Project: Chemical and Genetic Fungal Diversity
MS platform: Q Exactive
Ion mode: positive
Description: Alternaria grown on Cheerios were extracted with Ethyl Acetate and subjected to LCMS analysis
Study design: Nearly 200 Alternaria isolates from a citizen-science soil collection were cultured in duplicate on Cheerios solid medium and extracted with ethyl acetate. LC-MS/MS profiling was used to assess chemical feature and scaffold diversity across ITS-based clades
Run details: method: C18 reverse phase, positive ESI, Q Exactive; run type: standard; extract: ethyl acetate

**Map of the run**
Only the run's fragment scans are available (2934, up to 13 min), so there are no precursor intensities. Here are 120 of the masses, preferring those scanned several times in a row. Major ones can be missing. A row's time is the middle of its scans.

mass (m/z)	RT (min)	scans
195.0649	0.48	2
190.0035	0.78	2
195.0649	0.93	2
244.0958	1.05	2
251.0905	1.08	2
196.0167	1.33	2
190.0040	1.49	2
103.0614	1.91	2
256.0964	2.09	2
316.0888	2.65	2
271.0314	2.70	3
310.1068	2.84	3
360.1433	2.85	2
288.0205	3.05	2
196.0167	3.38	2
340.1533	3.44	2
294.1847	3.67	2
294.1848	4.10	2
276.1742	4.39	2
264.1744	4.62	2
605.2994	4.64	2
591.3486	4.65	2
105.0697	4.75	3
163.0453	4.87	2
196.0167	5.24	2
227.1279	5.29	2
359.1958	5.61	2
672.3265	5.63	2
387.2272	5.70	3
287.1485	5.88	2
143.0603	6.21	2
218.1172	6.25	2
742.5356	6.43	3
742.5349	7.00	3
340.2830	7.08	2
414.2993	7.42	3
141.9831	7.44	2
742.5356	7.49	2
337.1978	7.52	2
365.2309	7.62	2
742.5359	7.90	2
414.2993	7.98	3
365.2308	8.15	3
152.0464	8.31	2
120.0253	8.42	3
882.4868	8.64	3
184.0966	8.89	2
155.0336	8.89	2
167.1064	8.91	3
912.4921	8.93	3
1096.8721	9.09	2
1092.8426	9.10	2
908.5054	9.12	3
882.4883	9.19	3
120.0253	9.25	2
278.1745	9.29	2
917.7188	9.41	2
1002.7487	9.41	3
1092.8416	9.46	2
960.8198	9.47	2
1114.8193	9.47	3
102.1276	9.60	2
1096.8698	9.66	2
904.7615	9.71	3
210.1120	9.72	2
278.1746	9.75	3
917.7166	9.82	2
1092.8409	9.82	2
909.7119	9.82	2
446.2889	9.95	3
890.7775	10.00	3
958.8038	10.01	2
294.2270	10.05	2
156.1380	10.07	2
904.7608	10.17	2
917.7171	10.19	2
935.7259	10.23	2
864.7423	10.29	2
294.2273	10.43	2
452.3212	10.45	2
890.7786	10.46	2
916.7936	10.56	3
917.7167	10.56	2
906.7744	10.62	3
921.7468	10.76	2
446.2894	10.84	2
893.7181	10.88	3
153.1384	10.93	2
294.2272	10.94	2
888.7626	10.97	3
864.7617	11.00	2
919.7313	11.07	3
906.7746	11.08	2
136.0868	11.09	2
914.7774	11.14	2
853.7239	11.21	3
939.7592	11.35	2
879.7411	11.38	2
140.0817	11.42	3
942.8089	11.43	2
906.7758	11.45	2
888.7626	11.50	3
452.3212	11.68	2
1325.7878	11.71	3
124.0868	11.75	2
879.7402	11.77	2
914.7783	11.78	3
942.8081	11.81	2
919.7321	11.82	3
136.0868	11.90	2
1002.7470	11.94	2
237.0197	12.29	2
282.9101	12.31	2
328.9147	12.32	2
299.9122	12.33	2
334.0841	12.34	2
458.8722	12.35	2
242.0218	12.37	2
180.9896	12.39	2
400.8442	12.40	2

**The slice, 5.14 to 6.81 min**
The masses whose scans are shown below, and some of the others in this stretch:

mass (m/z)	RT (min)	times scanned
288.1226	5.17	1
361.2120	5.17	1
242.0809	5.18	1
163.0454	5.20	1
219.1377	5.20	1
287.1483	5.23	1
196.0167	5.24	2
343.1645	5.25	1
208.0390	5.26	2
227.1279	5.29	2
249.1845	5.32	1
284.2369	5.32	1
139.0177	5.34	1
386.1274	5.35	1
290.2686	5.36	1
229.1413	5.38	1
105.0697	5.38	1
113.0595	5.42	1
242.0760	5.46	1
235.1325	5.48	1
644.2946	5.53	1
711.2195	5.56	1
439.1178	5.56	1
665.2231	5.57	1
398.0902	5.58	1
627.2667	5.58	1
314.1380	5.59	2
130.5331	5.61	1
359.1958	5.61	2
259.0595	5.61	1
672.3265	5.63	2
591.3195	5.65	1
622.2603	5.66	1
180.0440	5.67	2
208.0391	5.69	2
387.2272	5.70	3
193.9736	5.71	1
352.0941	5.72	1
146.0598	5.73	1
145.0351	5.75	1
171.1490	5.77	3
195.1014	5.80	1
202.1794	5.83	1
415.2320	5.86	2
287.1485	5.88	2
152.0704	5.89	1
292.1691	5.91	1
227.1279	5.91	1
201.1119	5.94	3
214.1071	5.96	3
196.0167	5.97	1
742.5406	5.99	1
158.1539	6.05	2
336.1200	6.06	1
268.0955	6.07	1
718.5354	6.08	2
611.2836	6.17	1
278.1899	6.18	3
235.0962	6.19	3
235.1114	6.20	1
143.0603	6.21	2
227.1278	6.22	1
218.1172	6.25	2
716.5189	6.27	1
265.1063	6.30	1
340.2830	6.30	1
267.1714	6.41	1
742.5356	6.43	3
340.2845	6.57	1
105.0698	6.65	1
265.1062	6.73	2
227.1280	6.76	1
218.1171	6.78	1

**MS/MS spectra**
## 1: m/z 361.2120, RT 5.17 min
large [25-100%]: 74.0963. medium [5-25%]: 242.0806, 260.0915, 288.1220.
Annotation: Tentative formulas, best first: C20H29N2O4+, score 0.29. By mass alone: 74.0963 C4H12N+.

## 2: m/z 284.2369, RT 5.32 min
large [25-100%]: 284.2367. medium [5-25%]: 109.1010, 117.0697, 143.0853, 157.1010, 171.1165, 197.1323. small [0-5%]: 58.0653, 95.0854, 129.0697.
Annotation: Likely formula C20H29N ([M+H]+, ion C20H30N+).
Peak assignments: 58.0653 C3H8N+ | 95.0854 C7H11+ | 109.1010 C8H13+ | 117.0697 C9H9+ | 129.0697 C10H9+ | 143.0853 C11H11+ | 157.1010 C12H13+ | 171.1165 C13H15+ | 197.1323 C15H17+ (loss of C5H13N) | 284.2367 precursor
Ranked candidates for C20H29N [M+H]+: CN(C)CCC=C1c2ccccc2CCC2CCCCC12: 0.28 | something else: 0.72

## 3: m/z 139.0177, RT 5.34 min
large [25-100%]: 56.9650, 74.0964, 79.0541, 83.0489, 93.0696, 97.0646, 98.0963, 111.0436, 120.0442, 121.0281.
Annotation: Reads as calcium adduct ion (CaC4H7N2O+). This scan alone may not settle the call.

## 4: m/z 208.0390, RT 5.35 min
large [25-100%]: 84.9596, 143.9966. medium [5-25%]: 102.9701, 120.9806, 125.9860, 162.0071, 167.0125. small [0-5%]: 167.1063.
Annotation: Reads as calcium adduct ion (CaC7H10N3O2+).

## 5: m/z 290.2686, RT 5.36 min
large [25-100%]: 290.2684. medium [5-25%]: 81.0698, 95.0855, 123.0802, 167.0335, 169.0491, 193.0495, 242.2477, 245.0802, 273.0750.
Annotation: Ion formula probably C16H36NO3+.
Peak assignments: 81.0698 C6H9+ | 95.0855 C7H11+ | 123.0802 C8H11O+ | 242.2477 C15H32NO+ (loss of CH4O2) | 290.2684 precursor

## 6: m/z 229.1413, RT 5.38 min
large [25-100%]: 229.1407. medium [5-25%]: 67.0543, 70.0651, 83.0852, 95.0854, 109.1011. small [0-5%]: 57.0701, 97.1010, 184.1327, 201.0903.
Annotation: By mass alone: 97.1010 C7H13+, 83.0852 C6H11+, 70.0651 C4H8N+, 57.0701 C4H9+. Commonly read as 70.0651 (proline immonium), though other structures fit.

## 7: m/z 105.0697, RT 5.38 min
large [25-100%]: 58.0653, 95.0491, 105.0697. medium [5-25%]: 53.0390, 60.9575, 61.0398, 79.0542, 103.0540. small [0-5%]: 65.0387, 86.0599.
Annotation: Ion formula C8H9+; adduct and structure open.

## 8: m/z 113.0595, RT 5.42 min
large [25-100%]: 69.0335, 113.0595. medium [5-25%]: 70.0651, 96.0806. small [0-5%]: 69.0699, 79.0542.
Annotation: By mass alone: 79.0542 C6H7+, 69.0699 C5H9+, 69.0335 C4H5O+.

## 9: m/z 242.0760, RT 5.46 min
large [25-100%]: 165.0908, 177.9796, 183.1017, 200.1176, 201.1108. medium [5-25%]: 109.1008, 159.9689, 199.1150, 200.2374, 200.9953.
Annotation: Not annotated.

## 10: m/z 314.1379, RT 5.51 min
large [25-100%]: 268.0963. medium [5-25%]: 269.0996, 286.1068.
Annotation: Tentatively Coumarin 314, CCOC(=O)c1cc2cc3c4c(c2oc1=O)CCCN4CCC3 (C18H19NO4, [M+H]+). Likely class: Coumarins and derivatives.
Peak assignments: 268.0963 C16H14NO3+ (loss of C2H6O) | 286.1068 C16H16NO4+ (loss of C2H4)
Ranked candidates for C18H19NO4 [M+H]+: Coumarin 314, CCOC(=O)c1cc2cc3c4c(c2oc1=O)CCCN4CCC3: 0.60 | something else: 0.40

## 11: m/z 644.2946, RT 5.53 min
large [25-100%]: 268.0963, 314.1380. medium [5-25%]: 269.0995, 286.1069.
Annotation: Tentatively Coumarin 314, CCOC(=O)c1cc2cc3c4c(c2oc1=O)CCCN4CCC3 (C18H19NO4, [2M+NH4]+). Another ion of the same compound would help confirm this.
Peak assignments: 268.0963 C16H14NO3+ | 286.1069 C16H16NO4+ | 314.1380 C18H20NO4+

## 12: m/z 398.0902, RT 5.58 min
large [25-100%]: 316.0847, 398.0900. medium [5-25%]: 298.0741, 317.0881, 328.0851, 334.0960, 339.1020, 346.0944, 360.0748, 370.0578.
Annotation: Tentative formulas, best first: C17H20NO8S+, score 0.52; C16H20F3KN3OS+, score 0.16. Under C17H20NO8S+: assigned product ions: 370.0578 C15H16NO8S+, 360.0748 C14H18NO8S+, 328.0851 C14H18NO6S+, 316.0847 C13H18NO6S+, 298.0741 C13H16NO5S+.

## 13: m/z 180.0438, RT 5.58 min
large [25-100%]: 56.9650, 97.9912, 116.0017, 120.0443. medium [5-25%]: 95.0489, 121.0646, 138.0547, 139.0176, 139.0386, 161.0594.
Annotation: Reads as calcium adduct ion (CaC6H10N3O+). This scan alone may not settle the call.

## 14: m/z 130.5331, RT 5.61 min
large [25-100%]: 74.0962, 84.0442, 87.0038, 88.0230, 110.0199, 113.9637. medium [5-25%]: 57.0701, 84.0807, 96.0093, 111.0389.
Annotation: Not annotated.

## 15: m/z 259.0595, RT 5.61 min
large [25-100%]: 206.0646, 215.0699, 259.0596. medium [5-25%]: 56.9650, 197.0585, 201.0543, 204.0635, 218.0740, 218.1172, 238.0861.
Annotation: Ion formula C14H11O5+; adduct and structure open.

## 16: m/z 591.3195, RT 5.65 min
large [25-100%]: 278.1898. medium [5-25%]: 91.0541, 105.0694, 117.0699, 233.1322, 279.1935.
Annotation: Ion formula probably C38H43N2O4+. This scan alone may not settle the call.
Peak assignments: 91.0541 C7H7+ | 105.0694 C8H9+ | 117.0699 C9H9+ | 233.1322 C18H17+ | 278.1898 C20H24N+

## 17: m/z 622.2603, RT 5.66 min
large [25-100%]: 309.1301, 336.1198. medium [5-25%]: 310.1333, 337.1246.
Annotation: Tentative formulas, best first: C32H41NNaO10+, score 0.18.

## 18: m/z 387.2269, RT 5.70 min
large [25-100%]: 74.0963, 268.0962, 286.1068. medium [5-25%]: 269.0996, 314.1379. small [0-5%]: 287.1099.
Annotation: Likely formula C22H30N2O4 ([M+H]+, ion C22H31N2O4+).
Peak assignments: 74.0963 C4H12N+ | 286.1068 C16H16NO4+ | 314.1379 C18H20NO4+ (loss of C4H11N)

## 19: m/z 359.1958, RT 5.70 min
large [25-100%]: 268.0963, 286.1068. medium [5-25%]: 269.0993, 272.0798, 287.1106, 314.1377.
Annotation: Ion formula probably C20H27N2O4+. Some main peaks are unassigned, so the spectrum may be mixed.

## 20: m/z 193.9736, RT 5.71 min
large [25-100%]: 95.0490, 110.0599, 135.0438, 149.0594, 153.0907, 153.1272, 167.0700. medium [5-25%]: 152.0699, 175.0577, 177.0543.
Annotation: Unassigned.

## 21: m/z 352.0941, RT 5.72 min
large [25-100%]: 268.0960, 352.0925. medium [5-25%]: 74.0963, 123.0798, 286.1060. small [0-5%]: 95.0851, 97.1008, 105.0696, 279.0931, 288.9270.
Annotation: Tentatively Coumarin 314, CCOC(=O)c1cc2cc3c4c(c2oc1=O)CCCN4CCC3 or a related isomer (C18H19NO4, [M+K]+).
Peak assignments: 74.0963 C4H12N+ | 95.0851 C7H11+ | 97.1008 C7H13+ | 105.0696 C8H9+ | 123.0798 C8H11O+ | 268.0960 C16H14NO3+ (loss of C2H5KO) | 286.1060 C16H16NO4+ (loss of C2H3K) | 352.0925 precursor
Ranked candidates for C18H19NO4 [M+K]+: Coumarin 314, CCOC(=O)c1cc2cc3c4c(c2oc1=O)CCCN4CCC3: 0.33 | something else: 0.67

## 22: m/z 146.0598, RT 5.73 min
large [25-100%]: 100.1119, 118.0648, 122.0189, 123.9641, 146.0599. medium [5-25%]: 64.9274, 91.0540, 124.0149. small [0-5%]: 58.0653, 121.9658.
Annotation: Ion formula C9H8NO+; adduct and structure open.

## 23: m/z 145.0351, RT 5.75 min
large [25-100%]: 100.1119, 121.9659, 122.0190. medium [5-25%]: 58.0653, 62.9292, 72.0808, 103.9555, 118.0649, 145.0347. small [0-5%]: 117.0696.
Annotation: Not annotated.

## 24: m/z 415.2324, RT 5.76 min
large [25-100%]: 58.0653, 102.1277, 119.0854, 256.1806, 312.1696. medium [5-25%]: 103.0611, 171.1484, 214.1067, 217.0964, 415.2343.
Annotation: Tentatively Tentoxin, CC(C)CC1NC(=O)C(C)N(C)C(=O)CNC(=O)C(=Cc2ccccc2)N(C)C1=O or a related isomer (C22H30N4O4, [M+H]+). This scan alone may not settle the call.
Peak assignments: 58.0653 C3H8N+ | 102.1277 C6H16N+ | 119.0854 C9H11+ | 171.1484 C9H19N2O+ | 214.1067 C10H16NO4+ | 217.0964 C12H13N2O2+ | 256.1806 C16H22N3+ | 312.1696 C18H22N3O2+ | 415.2343 precursor

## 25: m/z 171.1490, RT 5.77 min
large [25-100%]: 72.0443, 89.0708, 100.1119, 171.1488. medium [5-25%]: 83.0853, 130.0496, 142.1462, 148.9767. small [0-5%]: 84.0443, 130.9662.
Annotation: Likely formula C9H18N2O ([M+H]+, ion C9H19N2O+).
Peak assignments: 72.0443 C3H6NO+ (loss of C6H13N) | 83.0853 C6H11+ (loss of C3H8N2O) | 84.0443 C4H6NO+ (loss of C5H13N) | 89.0708 C3H9N2O+ (loss of C6H10) | 100.1119 C6H14N+ (loss of C3H5NO) | 171.1488 precursor

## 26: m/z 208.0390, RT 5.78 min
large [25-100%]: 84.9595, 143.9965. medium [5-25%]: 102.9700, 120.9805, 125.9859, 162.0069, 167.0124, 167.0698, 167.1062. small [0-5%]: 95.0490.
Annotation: Reads as inorganic or metal-containing ion. This scan alone may not settle the call.

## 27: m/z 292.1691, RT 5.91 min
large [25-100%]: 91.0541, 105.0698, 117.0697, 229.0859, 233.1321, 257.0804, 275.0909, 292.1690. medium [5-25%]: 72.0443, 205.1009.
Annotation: Likely formula C20H21NO ([M+H]+, ion C20H22NO+). Likely class: Dibenzocycloheptenes.
Peak assignments: 72.0443 C3H6NO+ | 91.0541 C7H7+ | 105.0698 C8H9+ | 117.0697 C9H9+ | 205.1009 C16H13+ (loss of C4H9NO) | 233.1321 C18H17+ (loss of C2H5NO) | 292.1690 precursor
Ranked candidates for C20H21NO [M+H]+: CN(C=O)CCC=C1c2ccccc2CCc2ccccc21: 0.28 | CC(=O)NCCC=C1c2ccccc2CCc2ccccc21 (in silico): 0.05 | something else: 0.67

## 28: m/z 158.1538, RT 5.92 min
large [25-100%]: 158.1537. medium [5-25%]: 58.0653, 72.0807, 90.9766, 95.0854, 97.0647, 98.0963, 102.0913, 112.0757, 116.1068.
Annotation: Likely formula C9H19NO ([M+H]+, ion C9H20NO+).
Peak assignments: 58.0653 C3H8N+ | 72.0807 C4H10N+ (loss of C5H10O) | 95.0854 C7H11+ | 98.0963 C6H12N+ (loss of C3H8O) | 102.0913 C5H12NO+ (loss of C4H8) | 116.1068 C6H14NO+ (loss of C3H6) | 158.1537 precursor

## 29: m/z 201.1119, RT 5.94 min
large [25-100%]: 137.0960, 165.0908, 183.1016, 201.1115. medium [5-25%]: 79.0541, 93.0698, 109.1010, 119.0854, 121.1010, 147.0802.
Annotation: Ion formula C10H17O4+; adduct and structure open.
Peak assignments: 79.0541 C6H7+ | 93.0698 C7H9+ | 109.1010 C8H13+ (loss of C2H4O4) | 119.0854 C9H11+ | 121.1010 C9H13+ (loss of CH4O4) | 137.0960 C9H13O+ (loss of CH2O2 + H2O) | 147.0802 C10H11O+ (loss of 3 H2O) | 165.0908 C10H13O2+ (loss of 2 H2O) | 183.1016 C10H15O3+ (loss of H2O) | 201.1115 precursor

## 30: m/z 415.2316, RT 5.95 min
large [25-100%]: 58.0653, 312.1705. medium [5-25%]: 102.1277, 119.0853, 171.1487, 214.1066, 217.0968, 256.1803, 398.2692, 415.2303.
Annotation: C22H30N4O4, [M+H]+: Tentoxin or an isomer (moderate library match). CC(C)CC1NC(=O)C(C)N(C)C(=O)CNC(=O)C(=Cc2ccccc2)N(C)C1=O. (Organic acids and derivatives > Carboxylic acids and derivatives).
Peak assignments: 58.0653 C3H8N+ | 171.1487 C9H19N2O+ | 217.0968 C12H13N2O2+ | 256.1803 C16H22N3+ | 312.1705 C18H22N3O2+ | 415.2303 precursor

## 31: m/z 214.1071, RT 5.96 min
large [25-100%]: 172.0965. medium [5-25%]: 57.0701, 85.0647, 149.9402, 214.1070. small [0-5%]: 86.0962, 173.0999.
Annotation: Ion formula C10H16NO4+; adduct and structure open.
Peak assignments: 57.0701 C4H9+ | 85.0647 C5H9O+ | 86.0962 C5H12N+ | 172.0965 C8H14NO3+ (loss of C2H2O) | 214.1070 precursor

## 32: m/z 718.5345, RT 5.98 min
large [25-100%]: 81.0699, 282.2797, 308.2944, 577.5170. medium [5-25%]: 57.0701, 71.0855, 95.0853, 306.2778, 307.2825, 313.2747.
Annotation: Fragments are those of a phosphatidylethanolamine. Mass fits PE 34:1, C39H76NO8P, as [M+H]+. Only the total of carbons and double bonds is known.
Peak assignments: 57.0701 C4H9+ | 71.0855 C5H11+ | 81.0699 C6H9+ | 95.0853 C7H11+ | 282.2797 C18H36NO+ | 306.2778 C20H36NO+ | 308.2944 C20H38NO+ | 313.2747 C22H35N+• | 577.5170 C37H69O4+

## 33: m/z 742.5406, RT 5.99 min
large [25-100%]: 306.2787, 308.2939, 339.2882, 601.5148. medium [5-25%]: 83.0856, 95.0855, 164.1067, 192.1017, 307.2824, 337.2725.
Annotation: Likely formula C41H76NO8P ([M+H]+, ion C41H77NO8P+). Likely class: Glycerophospholipids.
Peak assignments: 83.0856 C6H11+ | 95.0855 C7H11+ | 164.1067 C10H14NO+ | 192.1017 C11H14NO2+ | 306.2787 C20H36NO+ | 308.2939 C20H38NO+ | 337.2725 C21H37O3+ | 339.2882 C21H39O3+

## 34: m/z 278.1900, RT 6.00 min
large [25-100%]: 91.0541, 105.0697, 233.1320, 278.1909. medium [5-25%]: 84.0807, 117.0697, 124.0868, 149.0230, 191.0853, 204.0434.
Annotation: Ion formula C20H24N+; adduct and structure open. Likely class: Dibenzocycloheptenes.
Peak assignments: 84.0807 C5H10N+ | 91.0541 C7H7+ | 105.0697 C8H9+ | 117.0697 C9H9+ | 191.0853 C15H11+ (loss of C5H13N) | 233.1320 C18H17+ (loss of C2H7N) | 278.1909 precursor

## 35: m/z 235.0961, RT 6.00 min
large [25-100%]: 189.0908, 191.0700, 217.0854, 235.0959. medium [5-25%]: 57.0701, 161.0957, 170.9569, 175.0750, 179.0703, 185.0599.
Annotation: Ion formula C13H15O4+; adduct and structure open.
Peak assignments: 57.0701 C4H9+ | 161.0957 C11H13O+ (loss of C2H2O3) | 175.0750 C11H11O2+ (loss of C2H4O2) | 179.0703 C10H11O3+ (loss of C3H4O) | 185.0599 C12H9O2+ | 189.0908 C12H13O2+ (loss of CH2O2) | 191.0700 C11H11O3+ (loss of C2H4O) | 217.0854 C13H13O3+ (loss of H2O) | 235.0959 precursor

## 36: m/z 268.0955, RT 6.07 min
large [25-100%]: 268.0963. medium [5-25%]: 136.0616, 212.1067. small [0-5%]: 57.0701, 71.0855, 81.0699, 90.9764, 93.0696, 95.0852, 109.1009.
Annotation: By mass alone: 136.0616 C5H6N5+, 109.1009 C8H13+, 95.0852 C7H11+, 93.0696 C7H9+, 81.0699 C6H9+, 71.0855 C5H11+, 57.0701 C4H9+. Commonly read as 136.0616 (protonated adenine), though other structures fit.

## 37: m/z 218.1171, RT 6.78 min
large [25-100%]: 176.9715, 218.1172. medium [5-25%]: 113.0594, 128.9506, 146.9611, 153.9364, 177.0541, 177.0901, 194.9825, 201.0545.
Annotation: By mass alone: 113.0594 C6H9O2+.

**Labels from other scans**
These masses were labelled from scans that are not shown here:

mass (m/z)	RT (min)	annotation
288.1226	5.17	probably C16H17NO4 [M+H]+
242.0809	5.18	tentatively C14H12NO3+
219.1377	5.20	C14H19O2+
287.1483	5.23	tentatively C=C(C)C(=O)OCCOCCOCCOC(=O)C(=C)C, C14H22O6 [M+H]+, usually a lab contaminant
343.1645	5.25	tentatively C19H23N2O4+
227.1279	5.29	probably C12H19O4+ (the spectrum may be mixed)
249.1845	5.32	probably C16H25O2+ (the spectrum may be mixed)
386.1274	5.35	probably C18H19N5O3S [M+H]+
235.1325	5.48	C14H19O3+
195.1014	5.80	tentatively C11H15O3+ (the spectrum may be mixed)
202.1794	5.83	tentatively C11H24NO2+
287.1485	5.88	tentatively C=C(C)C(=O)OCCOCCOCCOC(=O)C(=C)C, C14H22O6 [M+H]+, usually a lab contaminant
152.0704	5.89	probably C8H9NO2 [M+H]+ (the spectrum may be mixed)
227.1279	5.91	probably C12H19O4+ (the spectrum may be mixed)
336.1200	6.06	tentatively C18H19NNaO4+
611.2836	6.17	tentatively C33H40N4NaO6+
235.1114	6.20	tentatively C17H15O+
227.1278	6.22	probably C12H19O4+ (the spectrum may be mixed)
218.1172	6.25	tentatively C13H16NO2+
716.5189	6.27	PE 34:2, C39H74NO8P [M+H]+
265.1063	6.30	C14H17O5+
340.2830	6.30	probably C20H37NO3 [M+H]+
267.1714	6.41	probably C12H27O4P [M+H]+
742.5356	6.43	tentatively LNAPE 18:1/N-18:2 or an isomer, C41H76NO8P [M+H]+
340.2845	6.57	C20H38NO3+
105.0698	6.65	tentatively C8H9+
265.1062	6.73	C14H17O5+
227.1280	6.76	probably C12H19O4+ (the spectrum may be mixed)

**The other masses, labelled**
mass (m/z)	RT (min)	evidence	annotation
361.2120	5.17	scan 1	unassigned
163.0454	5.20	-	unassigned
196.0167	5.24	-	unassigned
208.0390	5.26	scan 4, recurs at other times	probably a calcium adduct ion (perhaps background, or a peak's tail)
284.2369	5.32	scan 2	probably C20H29N [M+H]+
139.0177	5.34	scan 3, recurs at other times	probably a calcium adduct ion (perhaps background, or a peak's tail)
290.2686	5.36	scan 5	tentatively C16H36NO3+
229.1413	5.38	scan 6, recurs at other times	unassigned (perhaps background, or a peak's tail)
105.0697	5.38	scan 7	probably C8H9+
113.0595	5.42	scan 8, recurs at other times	unassigned (perhaps background, or a peak's tail)
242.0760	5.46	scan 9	unassigned
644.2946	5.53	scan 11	tentatively Coumarin 314, C18H19NO4 [2M+NH4]+, usually a lab contaminant
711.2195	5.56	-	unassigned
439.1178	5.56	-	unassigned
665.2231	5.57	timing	probably [2M+K]+ of the molecule that gives 644.2946 (tentatively Coumarin 314), usually a lab contaminant
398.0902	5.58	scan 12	unassigned
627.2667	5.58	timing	probably [2M+H]+ of the molecule that gives 644.2946 (tentatively Coumarin 314), usually a lab contaminant
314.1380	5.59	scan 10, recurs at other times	tentatively Coumarin 314, C18H19NO4 [M+H]+, usually a lab contaminant (perhaps background, or a peak's tail)
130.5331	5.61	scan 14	unassigned
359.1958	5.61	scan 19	tentatively C20H27N2O4+ (the spectrum may be mixed)
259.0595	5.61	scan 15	probably C14H11O5+
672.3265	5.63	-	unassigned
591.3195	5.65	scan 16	tentatively C38H43N2O4+
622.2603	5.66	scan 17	unassigned
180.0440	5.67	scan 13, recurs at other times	probably a calcium adduct ion (perhaps background, or a peak's tail)
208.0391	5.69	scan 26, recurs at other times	probably an inorganic or metal-containing ion (perhaps background, or a peak's tail)
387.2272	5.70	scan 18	probably C22H30N2O4 [M+H]+
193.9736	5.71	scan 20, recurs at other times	unassigned (perhaps background, or a peak's tail)
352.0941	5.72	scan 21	tentatively Coumarin 314 or an isomer, C18H19NO4 [M+K]+, usually a lab contaminant
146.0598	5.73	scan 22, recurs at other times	probably C9H8NO+ (perhaps background, or a peak's tail)
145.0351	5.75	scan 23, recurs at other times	unassigned (perhaps background, or a peak's tail)
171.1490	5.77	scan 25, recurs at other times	probably C9H18N2O [M+H]+ (perhaps background, or a peak's tail)
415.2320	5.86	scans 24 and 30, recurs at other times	tentatively Tentoxin or an isomer, C22H30N4O4 [M+H]+ (perhaps background, or a peak's tail)
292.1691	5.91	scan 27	probably C20H21NO [M+H]+
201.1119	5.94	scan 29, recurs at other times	C10H17O4+ (perhaps background, or a peak's tail)
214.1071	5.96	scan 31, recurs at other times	C10H16NO4+ (perhaps background, or a peak's tail)
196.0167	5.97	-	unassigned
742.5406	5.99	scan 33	probably C41H76NO8P [M+H]+
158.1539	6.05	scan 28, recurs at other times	probably C9H19NO [M+H]+ (perhaps background, or a peak's tail)
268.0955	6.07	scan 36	unassigned
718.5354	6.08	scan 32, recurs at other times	PE 34:1, C39H76NO8P [M+H]+ (perhaps background, or a peak's tail)
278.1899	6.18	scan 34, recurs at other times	C20H24N+ (perhaps background, or a peak's tail)
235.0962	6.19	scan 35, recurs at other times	C13H15O4+ (perhaps background, or a peak's tail)
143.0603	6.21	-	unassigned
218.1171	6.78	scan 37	unassigned

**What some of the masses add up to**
- At 5.53 min, 3 masses probably come from one molecule, tentatively Coumarin 314 (C18H19NO4), usually a lab contaminant: 644.2946 [2M+NH4]+, 627.2667 [2M+H]+ and 665.2231 [2M+K]+.